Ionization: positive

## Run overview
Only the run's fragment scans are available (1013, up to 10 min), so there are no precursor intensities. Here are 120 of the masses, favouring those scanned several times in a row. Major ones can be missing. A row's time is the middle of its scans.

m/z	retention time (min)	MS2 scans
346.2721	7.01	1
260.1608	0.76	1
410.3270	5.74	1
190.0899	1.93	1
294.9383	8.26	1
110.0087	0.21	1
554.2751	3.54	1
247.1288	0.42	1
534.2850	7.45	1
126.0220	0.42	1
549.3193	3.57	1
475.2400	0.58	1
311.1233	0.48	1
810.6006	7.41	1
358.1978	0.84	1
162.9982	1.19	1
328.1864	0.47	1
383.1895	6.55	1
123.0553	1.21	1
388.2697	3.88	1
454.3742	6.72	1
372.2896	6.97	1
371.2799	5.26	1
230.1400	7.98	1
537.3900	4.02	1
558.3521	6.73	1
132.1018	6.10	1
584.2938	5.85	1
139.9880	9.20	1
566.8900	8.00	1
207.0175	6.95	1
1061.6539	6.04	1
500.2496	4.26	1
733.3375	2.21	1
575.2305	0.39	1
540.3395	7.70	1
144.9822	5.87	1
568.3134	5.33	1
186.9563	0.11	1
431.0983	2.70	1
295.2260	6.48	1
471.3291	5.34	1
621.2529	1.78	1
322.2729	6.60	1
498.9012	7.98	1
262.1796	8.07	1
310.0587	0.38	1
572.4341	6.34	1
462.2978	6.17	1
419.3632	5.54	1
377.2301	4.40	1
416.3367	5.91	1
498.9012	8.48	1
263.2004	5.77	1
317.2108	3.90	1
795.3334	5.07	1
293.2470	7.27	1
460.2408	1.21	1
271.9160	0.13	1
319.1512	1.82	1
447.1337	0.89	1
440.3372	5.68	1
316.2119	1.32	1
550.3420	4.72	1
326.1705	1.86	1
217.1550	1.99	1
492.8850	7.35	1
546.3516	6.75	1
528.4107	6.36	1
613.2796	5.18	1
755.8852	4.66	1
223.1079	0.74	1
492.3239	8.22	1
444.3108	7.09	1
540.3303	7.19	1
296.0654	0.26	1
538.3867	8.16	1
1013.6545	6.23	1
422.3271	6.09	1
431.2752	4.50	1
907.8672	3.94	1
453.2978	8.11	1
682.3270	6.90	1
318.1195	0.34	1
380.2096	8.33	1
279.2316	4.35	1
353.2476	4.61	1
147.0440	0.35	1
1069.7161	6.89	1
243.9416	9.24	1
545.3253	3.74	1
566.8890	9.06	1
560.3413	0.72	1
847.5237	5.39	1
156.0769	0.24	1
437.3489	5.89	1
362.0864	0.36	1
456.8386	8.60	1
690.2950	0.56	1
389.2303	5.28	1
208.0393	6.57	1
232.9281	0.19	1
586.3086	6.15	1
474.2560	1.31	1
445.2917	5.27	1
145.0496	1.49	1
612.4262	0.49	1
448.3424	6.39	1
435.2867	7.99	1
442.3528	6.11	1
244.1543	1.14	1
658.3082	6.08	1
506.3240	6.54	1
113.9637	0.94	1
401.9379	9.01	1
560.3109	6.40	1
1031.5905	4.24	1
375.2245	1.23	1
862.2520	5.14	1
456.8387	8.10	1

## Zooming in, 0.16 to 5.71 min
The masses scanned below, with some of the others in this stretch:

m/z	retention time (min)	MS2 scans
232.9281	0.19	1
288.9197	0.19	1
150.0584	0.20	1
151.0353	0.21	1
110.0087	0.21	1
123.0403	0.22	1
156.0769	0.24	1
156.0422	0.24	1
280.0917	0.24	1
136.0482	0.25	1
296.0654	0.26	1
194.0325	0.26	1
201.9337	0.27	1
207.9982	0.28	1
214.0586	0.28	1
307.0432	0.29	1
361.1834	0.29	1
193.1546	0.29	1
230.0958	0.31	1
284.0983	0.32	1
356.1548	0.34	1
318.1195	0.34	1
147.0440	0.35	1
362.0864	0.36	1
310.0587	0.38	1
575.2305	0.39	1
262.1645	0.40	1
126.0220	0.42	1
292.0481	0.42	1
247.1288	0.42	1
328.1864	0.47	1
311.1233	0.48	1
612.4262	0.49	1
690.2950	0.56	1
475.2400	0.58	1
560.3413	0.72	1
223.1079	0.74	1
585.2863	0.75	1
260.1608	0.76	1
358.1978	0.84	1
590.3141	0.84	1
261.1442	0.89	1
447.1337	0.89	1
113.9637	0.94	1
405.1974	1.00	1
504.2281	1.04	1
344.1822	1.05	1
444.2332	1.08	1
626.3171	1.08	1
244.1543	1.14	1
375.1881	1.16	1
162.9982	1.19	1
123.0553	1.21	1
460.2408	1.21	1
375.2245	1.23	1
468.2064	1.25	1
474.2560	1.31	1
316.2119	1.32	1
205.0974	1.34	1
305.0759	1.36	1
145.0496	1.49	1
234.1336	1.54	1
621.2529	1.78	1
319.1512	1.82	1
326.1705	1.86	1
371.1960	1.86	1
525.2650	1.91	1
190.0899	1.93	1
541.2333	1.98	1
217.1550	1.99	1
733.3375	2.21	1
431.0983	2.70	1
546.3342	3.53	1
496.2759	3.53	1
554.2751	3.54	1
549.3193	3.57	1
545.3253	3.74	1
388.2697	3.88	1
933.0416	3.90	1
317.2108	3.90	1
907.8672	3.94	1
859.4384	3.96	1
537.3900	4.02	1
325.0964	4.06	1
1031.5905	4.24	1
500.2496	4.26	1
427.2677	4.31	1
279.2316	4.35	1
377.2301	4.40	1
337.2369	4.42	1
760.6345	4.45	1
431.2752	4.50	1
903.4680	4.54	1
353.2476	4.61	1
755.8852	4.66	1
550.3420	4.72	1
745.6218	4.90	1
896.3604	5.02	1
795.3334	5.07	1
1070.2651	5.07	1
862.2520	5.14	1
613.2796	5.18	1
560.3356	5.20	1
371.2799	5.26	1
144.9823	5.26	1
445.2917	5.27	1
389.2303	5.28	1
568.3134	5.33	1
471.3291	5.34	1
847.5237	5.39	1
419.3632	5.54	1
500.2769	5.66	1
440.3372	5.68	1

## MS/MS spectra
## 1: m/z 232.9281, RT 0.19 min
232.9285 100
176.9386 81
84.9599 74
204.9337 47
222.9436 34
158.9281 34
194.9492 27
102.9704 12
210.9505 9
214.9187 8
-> Reads as inorganic or metal-containing ion.

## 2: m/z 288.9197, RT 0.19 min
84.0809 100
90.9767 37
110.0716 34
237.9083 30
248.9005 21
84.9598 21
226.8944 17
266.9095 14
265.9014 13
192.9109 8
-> Reads as inorganic or metal-containing ion. This scan alone may not settle the call.

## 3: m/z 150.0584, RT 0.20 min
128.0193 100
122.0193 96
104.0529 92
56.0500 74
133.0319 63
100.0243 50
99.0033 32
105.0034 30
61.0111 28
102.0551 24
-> Tentatively Methionine, CSCCC(N)C(=O)O (C5H11NO2S, [M+H]+).

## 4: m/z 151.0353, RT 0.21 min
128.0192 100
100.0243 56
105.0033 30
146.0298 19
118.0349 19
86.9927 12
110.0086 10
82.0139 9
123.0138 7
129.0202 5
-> Reads as magnesium adduct ion (MgC5H7N2O2+).

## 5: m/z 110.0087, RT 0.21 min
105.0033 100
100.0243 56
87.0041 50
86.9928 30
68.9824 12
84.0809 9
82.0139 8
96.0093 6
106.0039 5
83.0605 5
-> Reads as magnesium adduct ion (MgC3H4NO2+).

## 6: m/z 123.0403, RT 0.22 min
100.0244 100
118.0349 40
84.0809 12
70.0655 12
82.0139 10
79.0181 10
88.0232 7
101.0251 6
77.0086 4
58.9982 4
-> Reads as magnesium adduct ion (MgC4H7N2O+).

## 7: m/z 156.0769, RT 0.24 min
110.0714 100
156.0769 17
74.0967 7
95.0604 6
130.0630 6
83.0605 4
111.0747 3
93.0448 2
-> histidine, NC(Cc1c[nH]cn1)C(=O)O; C6H9N3O2, [M+H]+. No standard was run.
Possible structures for C6H9N3O2 [M+H]+ (probability): histidine, NC(Cc1c[nH]cn1)C(=O)O, p=0.91; other, p=0.09
Peak formulas, by exact mass: 95.0604 C5H7N2+ (loss of CH3NO2); 110.0714 C5H8N3+ histidine immonium; 156.0769 precursor

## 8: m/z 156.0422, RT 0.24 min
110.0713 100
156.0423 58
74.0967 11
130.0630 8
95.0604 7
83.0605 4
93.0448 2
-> Reads as inorganic or metal-containing ion. This scan alone may not settle the call.

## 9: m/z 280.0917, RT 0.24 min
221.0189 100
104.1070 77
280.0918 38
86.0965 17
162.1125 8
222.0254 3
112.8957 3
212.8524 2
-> Glycero-3-phosphocholine, C[N+](C)(C)CCOP(=O)([O-])OCC(O)CO; C8H20NO6P, [M+Na]+. No standard was run.
Possible structures for C8H20NO6P [M+Na]+ (probability): Glycero-3-phosphocholine, C[N+](C)(C)CCOP(=O)([O-])OCC(O)CO, p=0.98; other, p=0.02
Peak formulas, by exact mass: 86.0965 C5H12N+; 104.1070 C5H14NO+ choline; 162.1125 C7H16NO3+; 221.0189 C5H11NaO6P+ (*CCOP(=O)([O-])OCC(O)CO); 280.0918 precursor

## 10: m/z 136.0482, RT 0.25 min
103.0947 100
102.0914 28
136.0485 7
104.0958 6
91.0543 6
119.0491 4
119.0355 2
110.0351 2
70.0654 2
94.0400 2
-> Tentative composition C4H7N3NaO+. Another ion of the same compound would help confirm this.

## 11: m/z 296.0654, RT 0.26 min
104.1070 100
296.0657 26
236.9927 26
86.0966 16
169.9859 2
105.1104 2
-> Elutes with scan 9, and together they fit one molecule, C8H20NO6P, as [M+Na]+ there and [M+K]+ here. Likely Glycero-3-phosphocholine, C[N+](C)(C)CCOP(=O)([O-])OCC(O)CO (C8H20NO6P, [M+K]+).
Possible structures for C8H20NO6P [M+K]+ (probability): Glycero-3-phosphocholine, C[N+](C)(C)CCOP(=O)([O-])OCC(O)CO, p=0.87; other, p=0.13
Peak formulas, by exact mass: 86.0966 C5H12N+; 104.1070 C5H14NO+ choline; 236.9927 C5H11KO6P+ (*CCOP(=O)([O-])OCC(O)CO); 296.0657 precursor

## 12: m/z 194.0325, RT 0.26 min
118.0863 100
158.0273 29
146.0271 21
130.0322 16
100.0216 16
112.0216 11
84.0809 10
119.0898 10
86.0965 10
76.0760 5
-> Appears at about the same time as scan 7, and the two masses fit one molecule, C6H9N3O2, as [M+H]+ there and [M+K]+ here. That would make the ion C6H9KN3O2+.

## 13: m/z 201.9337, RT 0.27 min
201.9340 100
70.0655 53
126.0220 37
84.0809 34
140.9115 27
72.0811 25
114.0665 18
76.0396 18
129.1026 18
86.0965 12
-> No confident formula. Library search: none.

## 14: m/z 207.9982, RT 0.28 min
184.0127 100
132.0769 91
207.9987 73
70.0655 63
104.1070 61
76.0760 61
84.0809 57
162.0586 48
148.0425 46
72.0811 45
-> Tentative composition C5H8KNNaO4+. Another ion of the same compound would help confirm this. Much of the strong signal is not assigned to this ion.

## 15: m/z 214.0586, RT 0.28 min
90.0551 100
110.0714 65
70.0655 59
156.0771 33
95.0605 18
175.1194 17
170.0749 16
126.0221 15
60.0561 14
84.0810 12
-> Tentative composition C6H13KN3O3+. This scan alone may not settle the call.
Possible structures for C6H13N3O3 [M+K]+ (probability): Citrulline, NC(=O)NCCCC(N)C(=O)O, p=0.18; other, p=0.82
Peak formulas, by exact mass: 70.0655 C4H8N+; 84.0810 C5H10N+; 90.0551 C3H8NO2+; 95.0605 C5H7N2+; 110.0714 C5H8N3+; 156.0771 C6H10N3O2+

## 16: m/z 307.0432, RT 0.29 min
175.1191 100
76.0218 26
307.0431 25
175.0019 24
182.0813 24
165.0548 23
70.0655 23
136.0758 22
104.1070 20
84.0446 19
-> Precursor loses C5H8O4 to 175.0019. Fragments with one fitting formula: 104.1070 C5H14NO+, 84.0446 C4H6NO+, 70.0655 C4H8N+. No confident formula. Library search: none.

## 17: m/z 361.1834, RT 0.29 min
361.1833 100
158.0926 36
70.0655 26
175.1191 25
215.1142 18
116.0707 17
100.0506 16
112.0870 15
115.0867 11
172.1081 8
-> Tentative composition C13H25N6O6+.
Peak formulas, by exact mass: 70.0655 C4H8N+; 100.0506 C3H6N3O+; 112.0870 C5H10N3+; 115.0867 C5H11N2O+; 116.0707 C5H10NO2+; 158.0926 C6H12N3O2+; 172.1081 C7H14N3O2+; 175.1191 C6H15N4O2+; 215.1142 C8H15N4O3+; 361.1833 precursor

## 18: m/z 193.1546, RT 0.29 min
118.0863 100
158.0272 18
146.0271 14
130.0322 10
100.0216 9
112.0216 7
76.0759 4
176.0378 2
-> Tentative composition C8H21N2O3+. Another ion of the same compound would help confirm this.
Peak formulas, by exact mass: 76.0759 C3H10NO+; 118.0863 C5H12NO2+ (loss of C3H9NO)

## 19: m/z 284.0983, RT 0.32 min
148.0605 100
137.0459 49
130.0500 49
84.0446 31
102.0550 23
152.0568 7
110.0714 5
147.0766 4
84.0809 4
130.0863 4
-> Tentative composition C10H14N5O5+. This scan alone may not settle the call.
Possible structures for C10H13N5O5 [M+H]+ (probability): Crotonoside, Nc1nc(O)nc2c1ncn2C1OC(CO)C(O)C1O, p=0.10; Guanosine, Nc1nc2c(ncn2C2OC(CO)C(O)C2O)c(=O)[nH]1, p=0.04; 7-beta-Ribofuranosylguanine, Nc1nc2ncn(C3OC(CO)C(O)C3O)c2c(=O)[nH]1, p=0.04; other, p=0.82
Peak formulas, by exact mass: 84.0446 C4H6NO+; 84.0809 C5H10N+; 102.0550 C4H8NO2+; 110.0714 C5H8N3+; 130.0500 C5H8NO3+; 137.0459 C5H5N4O+; 147.0766 C5H11N2O3+; 148.0605 C5H10NO4+; 152.0568 C5H6N5O+

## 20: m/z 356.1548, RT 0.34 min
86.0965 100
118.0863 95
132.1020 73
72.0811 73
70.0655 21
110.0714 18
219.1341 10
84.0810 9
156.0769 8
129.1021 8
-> Fragments with one fitting formula: 156.0769 C6H10N3O2+, 132.1020 C6H14NO2+, 118.0863 C5H12NO2+, 110.0714 C5H8N3+, 86.0965 C5H12N+, 84.0810 C5H10N+, 72.0811 C4H10N+, 70.0655 C4H8N+. No confident formula. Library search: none.

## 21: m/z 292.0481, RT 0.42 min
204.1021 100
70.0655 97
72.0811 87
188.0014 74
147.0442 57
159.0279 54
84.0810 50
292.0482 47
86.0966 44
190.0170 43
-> Tentative composition C10H14NO7S+. Another ion of the same compound would help confirm this.
Peak formulas, by exact mass: 70.0655 C4H8N+; 72.0811 C4H10N+; 84.0810 C5H10N+; 147.0442 C9H7O2+; 188.0014 C6H6NO4S+; 190.0170 C6H8NO4S+; 292.0482 precursor

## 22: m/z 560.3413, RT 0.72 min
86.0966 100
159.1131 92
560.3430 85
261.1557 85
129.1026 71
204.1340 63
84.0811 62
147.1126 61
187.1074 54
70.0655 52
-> Fragments with one fitting formula: 159.1131 C7H15N2O2+, 147.1126 C6H15N2O2+, 129.1026 C6H13N2O+, 86.0966 C5H12N+, 84.0811 C5H10N+, 70.0655 C4H8N+. No confident formula. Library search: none.

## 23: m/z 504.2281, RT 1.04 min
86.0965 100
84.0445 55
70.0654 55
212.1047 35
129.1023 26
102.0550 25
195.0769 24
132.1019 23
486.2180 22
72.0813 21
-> Ion C20H34N5O10+, likely [M+H]+ of C20H33N5O10; structure open. This scan alone may not settle the call.
Peak formulas, by exact mass: 70.0654 C4H8N+; 72.0813 C4H10N+; 84.0445 C4H6NO+; 86.0965 C5H12N+; 102.0550 C4H8NO2+; 129.1023 C6H13N2O+; 132.1019 C6H14NO2+; 195.0769 C9H11N2O3+; 212.1047 C11H16O4+•; 486.2180 C20H32N5O9+ (loss of H2O)

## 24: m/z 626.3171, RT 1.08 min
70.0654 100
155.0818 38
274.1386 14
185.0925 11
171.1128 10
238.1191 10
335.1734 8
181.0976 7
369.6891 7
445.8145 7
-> Fragments with one fitting formula: 155.0818 C7H11N2O2+, 70.0654 C4H8N+. No confident formula. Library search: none.

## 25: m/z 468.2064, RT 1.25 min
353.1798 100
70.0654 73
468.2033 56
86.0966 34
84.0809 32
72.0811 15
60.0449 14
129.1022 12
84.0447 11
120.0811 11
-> Fragments with one fitting formula: 129.1022 C6H13N2O+, 120.0811 C8H10N+, 86.0966 C5H12N+, 84.0809 C5H10N+, 84.0447 C4H6NO+, 72.0811 C4H10N+, 70.0654 C4H8N+, 60.0449 C2H6NO+. Tentative formulas, best first: C24H30N5O3S+ 0.37. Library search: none.

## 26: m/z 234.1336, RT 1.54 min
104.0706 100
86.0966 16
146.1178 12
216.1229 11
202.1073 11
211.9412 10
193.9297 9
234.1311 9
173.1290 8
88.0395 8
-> Tentatively Methyl pantothenate, COC(=O)CCNC(=O)C(O)C(C)(C)CO (C10H19NO5, [M+H]+). Class: Carboxylic acids and derivatives.
Possible structures for C10H19NO5 [M+H]+ (probability): Methyl pantothenate, COC(=O)CCNC(=O)C(O)C(C)(C)CO, p=0.61; other, p=0.39
Peak formulas, by exact mass: 86.0966 C5H12N+; 88.0395 C3H6NO2+; 104.0706 C4H10NO2+; 146.1178 C7H16NO2+ (loss of C3H4O3); 202.1073 C9H16NO4+ (loss of CH4O); 216.1229 C10H18NO4+ (loss of H2O); 234.1311 precursor

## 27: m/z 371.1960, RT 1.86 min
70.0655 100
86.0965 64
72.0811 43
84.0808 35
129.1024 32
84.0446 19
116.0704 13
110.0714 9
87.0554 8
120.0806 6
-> Tentative formulas, best first: C21H27N2O4+ 0.52. If right, neutral C21H26N2O4, [M+H]+. If C21H27N2O4+: fragments: 129.1024 C6H13N2O+, 120.0806 C8H10N+, 116.0704 C5H10NO2+, 87.0554 C3H7N2O+, 86.0965 C5H12N+, 84.0808 C5H10N+, 84.0446 C4H6NO+, 72.0811 C4H10N+, 70.0655 C4H8N+. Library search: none.

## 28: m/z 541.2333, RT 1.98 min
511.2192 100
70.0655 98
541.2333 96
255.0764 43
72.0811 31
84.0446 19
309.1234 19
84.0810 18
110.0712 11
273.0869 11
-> Fragments with one fitting formula: 110.0712 C5H8N3+, 84.0810 C5H10N+, 84.0446 C4H6NO+, 72.0811 C4H10N+, 70.0655 C4H8N+. No confident formula. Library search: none.

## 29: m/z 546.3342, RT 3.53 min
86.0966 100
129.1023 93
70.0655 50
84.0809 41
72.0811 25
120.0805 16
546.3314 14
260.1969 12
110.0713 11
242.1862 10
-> Fragments with one fitting formula: 129.1023 C6H13N2O+, 120.0805 C8H10N+, 110.0713 C5H8N3+, 86.0966 C5H12N+, 84.0809 C5H10N+, 72.0811 C4H10N+, 70.0655 C4H8N+. No confident formula. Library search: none.

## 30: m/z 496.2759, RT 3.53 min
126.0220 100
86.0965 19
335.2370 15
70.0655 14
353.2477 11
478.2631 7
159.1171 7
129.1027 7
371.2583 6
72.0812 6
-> Ion C26H42NO6S+, likely [M+H]+ of C26H41NO6S; structure open.
Peak formulas, by exact mass: 70.0655 C4H8N+; 72.0812 C4H10N+; 86.0965 C5H12N+; 126.0220 C2H8NO3S+; 159.1171 C12H15+; 335.2370 C24H31O+; 353.2477 C24H33O2+; 371.2583 C24H35O3+; 478.2631 C26H40NO5S+ (loss of H2O)

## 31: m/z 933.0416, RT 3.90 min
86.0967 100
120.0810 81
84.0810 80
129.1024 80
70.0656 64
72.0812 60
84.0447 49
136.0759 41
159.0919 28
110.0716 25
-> Fragments with one fitting formula: 159.0919 C10H11N2+, 136.0759 C8H10NO+, 129.1024 C6H13N2O+, 120.0810 C8H10N+, 110.0716 C5H8N3+, 86.0967 C5H12N+, 84.0810 C5H10N+, 84.0447 C4H6NO+, 72.0812 C4H10N+, 70.0656 C4H8N+. No confident formula. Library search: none.

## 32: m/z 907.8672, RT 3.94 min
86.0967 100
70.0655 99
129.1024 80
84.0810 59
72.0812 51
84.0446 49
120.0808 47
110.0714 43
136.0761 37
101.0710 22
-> Fragments with one fitting formula: 136.0761 C8H10NO+, 129.1024 C6H13N2O+, 120.0808 C8H10N+, 110.0714 C5H8N3+, 101.0710 C4H9N2O+, 86.0967 C5H12N+, 84.0810 C5H10N+, 84.0446 C4H6NO+, 72.0812 C4H10N+, 70.0655 C4H8N+. No confident formula. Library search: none.

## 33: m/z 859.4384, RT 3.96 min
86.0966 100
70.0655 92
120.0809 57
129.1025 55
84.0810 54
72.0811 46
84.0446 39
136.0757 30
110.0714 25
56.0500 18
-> Fragments with one fitting formula: 136.0757 C8H10NO+, 129.1025 C6H13N2O+, 120.0809 C8H10N+, 110.0714 C5H8N3+, 86.0966 C5H12N+, 84.0810 C5H10N+, 84.0446 C4H6NO+, 72.0811 C4H10N+, 70.0655 C4H8N+, 56.0500 C3H6N+. No confident formula. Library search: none.

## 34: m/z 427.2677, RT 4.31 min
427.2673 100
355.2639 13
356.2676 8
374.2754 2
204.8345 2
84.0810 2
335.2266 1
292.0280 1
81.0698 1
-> Fragments with one fitting formula: 84.0810 C5H10N+, 81.0698 C6H9+. No confident formula. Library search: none.

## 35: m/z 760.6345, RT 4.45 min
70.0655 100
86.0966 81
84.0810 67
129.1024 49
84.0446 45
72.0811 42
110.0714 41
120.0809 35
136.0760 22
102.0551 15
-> Fragments with one fitting formula: 136.0760 C8H10NO+, 129.1024 C6H13N2O+, 120.0809 C8H10N+, 110.0714 C5H8N3+, 102.0551 C4H8NO2+, 86.0966 C5H12N+, 84.0810 C5H10N+, 84.0446 C4H6NO+, 72.0811 C4H10N+, 70.0655 C4H8N+. No confident formula. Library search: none.

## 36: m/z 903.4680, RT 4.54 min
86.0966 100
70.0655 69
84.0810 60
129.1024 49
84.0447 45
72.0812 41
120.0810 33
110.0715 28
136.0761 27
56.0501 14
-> Fragments with one fitting formula: 136.0761 C8H10NO+, 129.1024 C6H13N2O+, 120.0810 C8H10N+, 110.0715 C5H8N3+, 86.0966 C5H12N+, 84.0810 C5H10N+, 84.0447 C4H6NO+, 72.0812 C4H10N+, 70.0655 C4H8N+, 56.0501 C3H6N+. No confident formula. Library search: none.

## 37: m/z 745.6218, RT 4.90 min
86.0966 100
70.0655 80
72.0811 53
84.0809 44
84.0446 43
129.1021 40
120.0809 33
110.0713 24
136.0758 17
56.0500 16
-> Tentative formulas, best first: C42H86N2O6P+ 0.57. If right, neutral C42H85N2O6P, [M+H]+. If C42H86N2O6P+: fragments: 136.0758 C8H10NO+, 129.1021 C6H13N2O+, 120.0809 C8H10N+, 86.0966 C5H12N+, 84.0809 C5H10N+, 84.0446 C4H6NO+, 72.0811 C4H10N+, 70.0655 C4H8N+, 56.0500 C3H6N+. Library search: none.

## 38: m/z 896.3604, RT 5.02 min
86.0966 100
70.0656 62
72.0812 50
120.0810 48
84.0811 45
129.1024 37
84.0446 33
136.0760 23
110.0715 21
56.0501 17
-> Fragments with one fitting formula: 136.0760 C8H10NO+, 129.1024 C6H13N2O+, 120.0810 C8H10N+, 110.0715 C5H8N3+, 86.0966 C5H12N+, 84.0811 C5H10N+, 84.0446 C4H6NO+, 72.0812 C4H10N+, 70.0656 C4H8N+, 56.0501 C3H6N+. No confident formula. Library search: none.

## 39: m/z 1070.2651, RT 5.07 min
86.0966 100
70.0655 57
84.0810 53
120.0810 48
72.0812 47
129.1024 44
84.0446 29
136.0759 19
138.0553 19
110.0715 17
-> Fragments with one fitting formula: 138.0553 C7H8NO2+, 136.0759 C8H10NO+, 129.1024 C6H13N2O+, 120.0810 C8H10N+, 110.0715 C5H8N3+, 86.0966 C5H12N+, 84.0810 C5H10N+, 84.0446 C4H6NO+, 72.0812 C4H10N+, 70.0655 C4H8N+. No confident formula. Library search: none.

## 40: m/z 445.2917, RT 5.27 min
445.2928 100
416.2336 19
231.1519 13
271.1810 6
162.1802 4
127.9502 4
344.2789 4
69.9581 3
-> Composition C25H42NaO5+; not identified further. Another ion of the same compound would help confirm this.

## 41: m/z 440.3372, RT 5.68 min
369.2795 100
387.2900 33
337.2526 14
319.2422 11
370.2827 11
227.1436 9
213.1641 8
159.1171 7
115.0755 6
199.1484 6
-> C25H42O5, [M+NH4]+: Cholic Acid, Methyl Ester or an isomer (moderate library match). COC(=O)CCC(C)C1CCC2C3C(O)CC4CC(O)CCC4(C)C3CC(O)C12C.
Peak formulas, by exact mass: 115.0755 C6H11O2+; 159.1171 C12H15+; 199.1484 C15H19+; 213.1641 C16H21+; 337.2526 C24H33O+; 369.2795 C25H37O2+; 387.2900 C25H39O3+ (loss of 2 H2O + NH3)

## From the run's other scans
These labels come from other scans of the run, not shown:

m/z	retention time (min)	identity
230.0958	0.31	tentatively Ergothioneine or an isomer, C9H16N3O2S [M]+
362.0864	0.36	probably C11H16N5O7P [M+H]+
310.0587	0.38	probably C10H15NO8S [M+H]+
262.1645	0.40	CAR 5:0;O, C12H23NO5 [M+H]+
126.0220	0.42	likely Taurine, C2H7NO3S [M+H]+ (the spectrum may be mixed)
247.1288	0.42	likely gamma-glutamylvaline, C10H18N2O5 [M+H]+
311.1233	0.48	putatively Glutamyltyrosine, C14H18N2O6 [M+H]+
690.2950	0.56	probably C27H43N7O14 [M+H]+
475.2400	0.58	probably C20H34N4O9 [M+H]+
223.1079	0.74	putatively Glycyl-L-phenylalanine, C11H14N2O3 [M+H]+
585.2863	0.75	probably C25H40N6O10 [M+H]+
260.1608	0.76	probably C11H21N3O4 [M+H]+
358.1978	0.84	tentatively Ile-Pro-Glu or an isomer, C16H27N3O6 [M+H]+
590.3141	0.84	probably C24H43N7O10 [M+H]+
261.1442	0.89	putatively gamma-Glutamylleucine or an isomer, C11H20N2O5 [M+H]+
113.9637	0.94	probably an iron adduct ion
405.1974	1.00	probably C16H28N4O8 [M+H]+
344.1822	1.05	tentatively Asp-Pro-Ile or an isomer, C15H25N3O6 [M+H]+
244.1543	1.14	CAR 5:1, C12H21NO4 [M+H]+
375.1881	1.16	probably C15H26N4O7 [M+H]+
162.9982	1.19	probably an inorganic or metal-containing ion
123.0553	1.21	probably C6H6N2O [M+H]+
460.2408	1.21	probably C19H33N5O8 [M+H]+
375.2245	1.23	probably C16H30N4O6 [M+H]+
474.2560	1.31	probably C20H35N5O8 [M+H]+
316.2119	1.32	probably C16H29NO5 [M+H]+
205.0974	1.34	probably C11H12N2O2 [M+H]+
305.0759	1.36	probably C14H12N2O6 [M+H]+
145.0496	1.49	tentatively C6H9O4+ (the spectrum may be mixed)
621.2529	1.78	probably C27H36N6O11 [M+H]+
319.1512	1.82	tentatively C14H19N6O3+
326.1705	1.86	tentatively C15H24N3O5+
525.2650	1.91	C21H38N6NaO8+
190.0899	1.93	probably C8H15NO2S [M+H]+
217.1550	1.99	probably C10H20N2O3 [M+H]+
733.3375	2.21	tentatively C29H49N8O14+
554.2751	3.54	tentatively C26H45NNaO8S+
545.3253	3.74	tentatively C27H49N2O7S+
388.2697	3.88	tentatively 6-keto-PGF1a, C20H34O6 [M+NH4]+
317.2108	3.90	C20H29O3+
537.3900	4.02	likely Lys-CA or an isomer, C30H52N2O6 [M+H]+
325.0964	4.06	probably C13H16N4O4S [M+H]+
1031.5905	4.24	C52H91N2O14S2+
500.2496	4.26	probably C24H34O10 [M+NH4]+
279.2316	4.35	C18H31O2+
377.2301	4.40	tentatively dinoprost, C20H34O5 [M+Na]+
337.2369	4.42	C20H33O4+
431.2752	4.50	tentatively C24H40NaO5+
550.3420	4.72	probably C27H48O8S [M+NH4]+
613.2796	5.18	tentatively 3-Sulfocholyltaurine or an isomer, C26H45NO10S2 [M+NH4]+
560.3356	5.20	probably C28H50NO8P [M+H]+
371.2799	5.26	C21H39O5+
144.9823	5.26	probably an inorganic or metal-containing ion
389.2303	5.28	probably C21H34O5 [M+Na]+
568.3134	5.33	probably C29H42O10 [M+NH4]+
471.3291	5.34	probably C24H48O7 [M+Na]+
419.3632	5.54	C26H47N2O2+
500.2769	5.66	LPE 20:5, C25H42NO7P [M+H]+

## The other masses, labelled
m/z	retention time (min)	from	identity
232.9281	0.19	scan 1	probably an inorganic or metal-containing ion
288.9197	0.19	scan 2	probably an inorganic or metal-containing ion
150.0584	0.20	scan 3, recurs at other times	tentatively Methionine, C5H11NO2S [M+H]+ (perhaps background, or a peak's tail)
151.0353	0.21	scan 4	probably a magnesium adduct ion
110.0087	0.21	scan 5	probably a magnesium adduct ion
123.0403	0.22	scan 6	probably a magnesium adduct ion
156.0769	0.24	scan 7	histidine, C6H9N3O2 [M+H]+
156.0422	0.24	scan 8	probably an inorganic or metal-containing ion
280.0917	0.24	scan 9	Glycero-3-phosphocholine, C8H20NO6P [M+Na]+
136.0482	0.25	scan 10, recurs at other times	tentatively C4H7N3NaO+ (perhaps background, or a peak's tail)
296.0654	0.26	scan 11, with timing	probably [M+K]+ of the molecule that gives 280.0917 (Glycero-3-phosphocholine)
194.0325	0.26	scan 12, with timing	probably [M+K]+ of the molecule that gives 156.0769 (histidine)
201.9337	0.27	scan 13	unassigned
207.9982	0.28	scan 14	tentatively C5H8KNNaO4+ (the spectrum may be mixed)
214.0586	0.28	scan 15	tentatively C6H13KN3O3+
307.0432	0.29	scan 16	unassigned
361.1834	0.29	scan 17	tentatively C13H25N6O6+
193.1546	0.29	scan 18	tentatively C8H21N2O3+
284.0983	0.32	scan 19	tentatively C10H14N5O5+
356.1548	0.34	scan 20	unassigned
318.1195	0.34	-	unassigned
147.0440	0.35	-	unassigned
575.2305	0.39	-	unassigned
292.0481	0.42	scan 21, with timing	probably [M+H-H2O]+ of the molecule that gives 310.0587 (C10H15NO8S)
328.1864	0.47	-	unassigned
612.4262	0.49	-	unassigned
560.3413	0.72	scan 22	unassigned
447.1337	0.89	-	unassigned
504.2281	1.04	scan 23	probably C20H33N5O10 [M+H]+
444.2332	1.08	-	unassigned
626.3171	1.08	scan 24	unassigned
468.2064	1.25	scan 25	unassigned
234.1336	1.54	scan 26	tentatively Methyl pantothenate, C10H19NO5 [M+H]+
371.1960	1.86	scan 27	unassigned
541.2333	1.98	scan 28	unassigned
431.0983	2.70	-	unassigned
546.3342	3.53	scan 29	unassigned
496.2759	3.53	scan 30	probably C26H41NO6S [M+H]+
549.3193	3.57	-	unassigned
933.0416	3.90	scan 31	unassigned
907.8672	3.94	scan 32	unassigned
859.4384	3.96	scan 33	unassigned
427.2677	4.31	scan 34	unassigned
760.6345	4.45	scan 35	unassigned
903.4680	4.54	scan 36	unassigned
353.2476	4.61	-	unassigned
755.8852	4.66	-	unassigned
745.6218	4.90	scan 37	unassigned
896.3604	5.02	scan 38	unassigned
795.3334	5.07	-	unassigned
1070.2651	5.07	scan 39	unassigned
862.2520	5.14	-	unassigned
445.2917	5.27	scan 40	probably C25H42NaO5+
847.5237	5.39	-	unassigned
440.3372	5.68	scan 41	tentatively Cholic Acid, Methyl Ester or an isomer, C25H42O5 [M+NH4]+

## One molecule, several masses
- At 0.24 min, 2 masses probably come from one molecule, histidine (C6H9N3O2): 156.0769 [M+H]+ and 194.0325 [M+K]+.
- At 0.24 min, 2 masses probably come from one molecule, Glycero-3-phosphocholine (C8H20NO6P): 280.0917 [M+Na]+ and 296.0654 [M+K]+.
- At 0.38 min, 2 masses probably come from one molecule, C10H15NO8S: 310.0587 [M+H]+ and 292.0481 [M+H-H2O]+.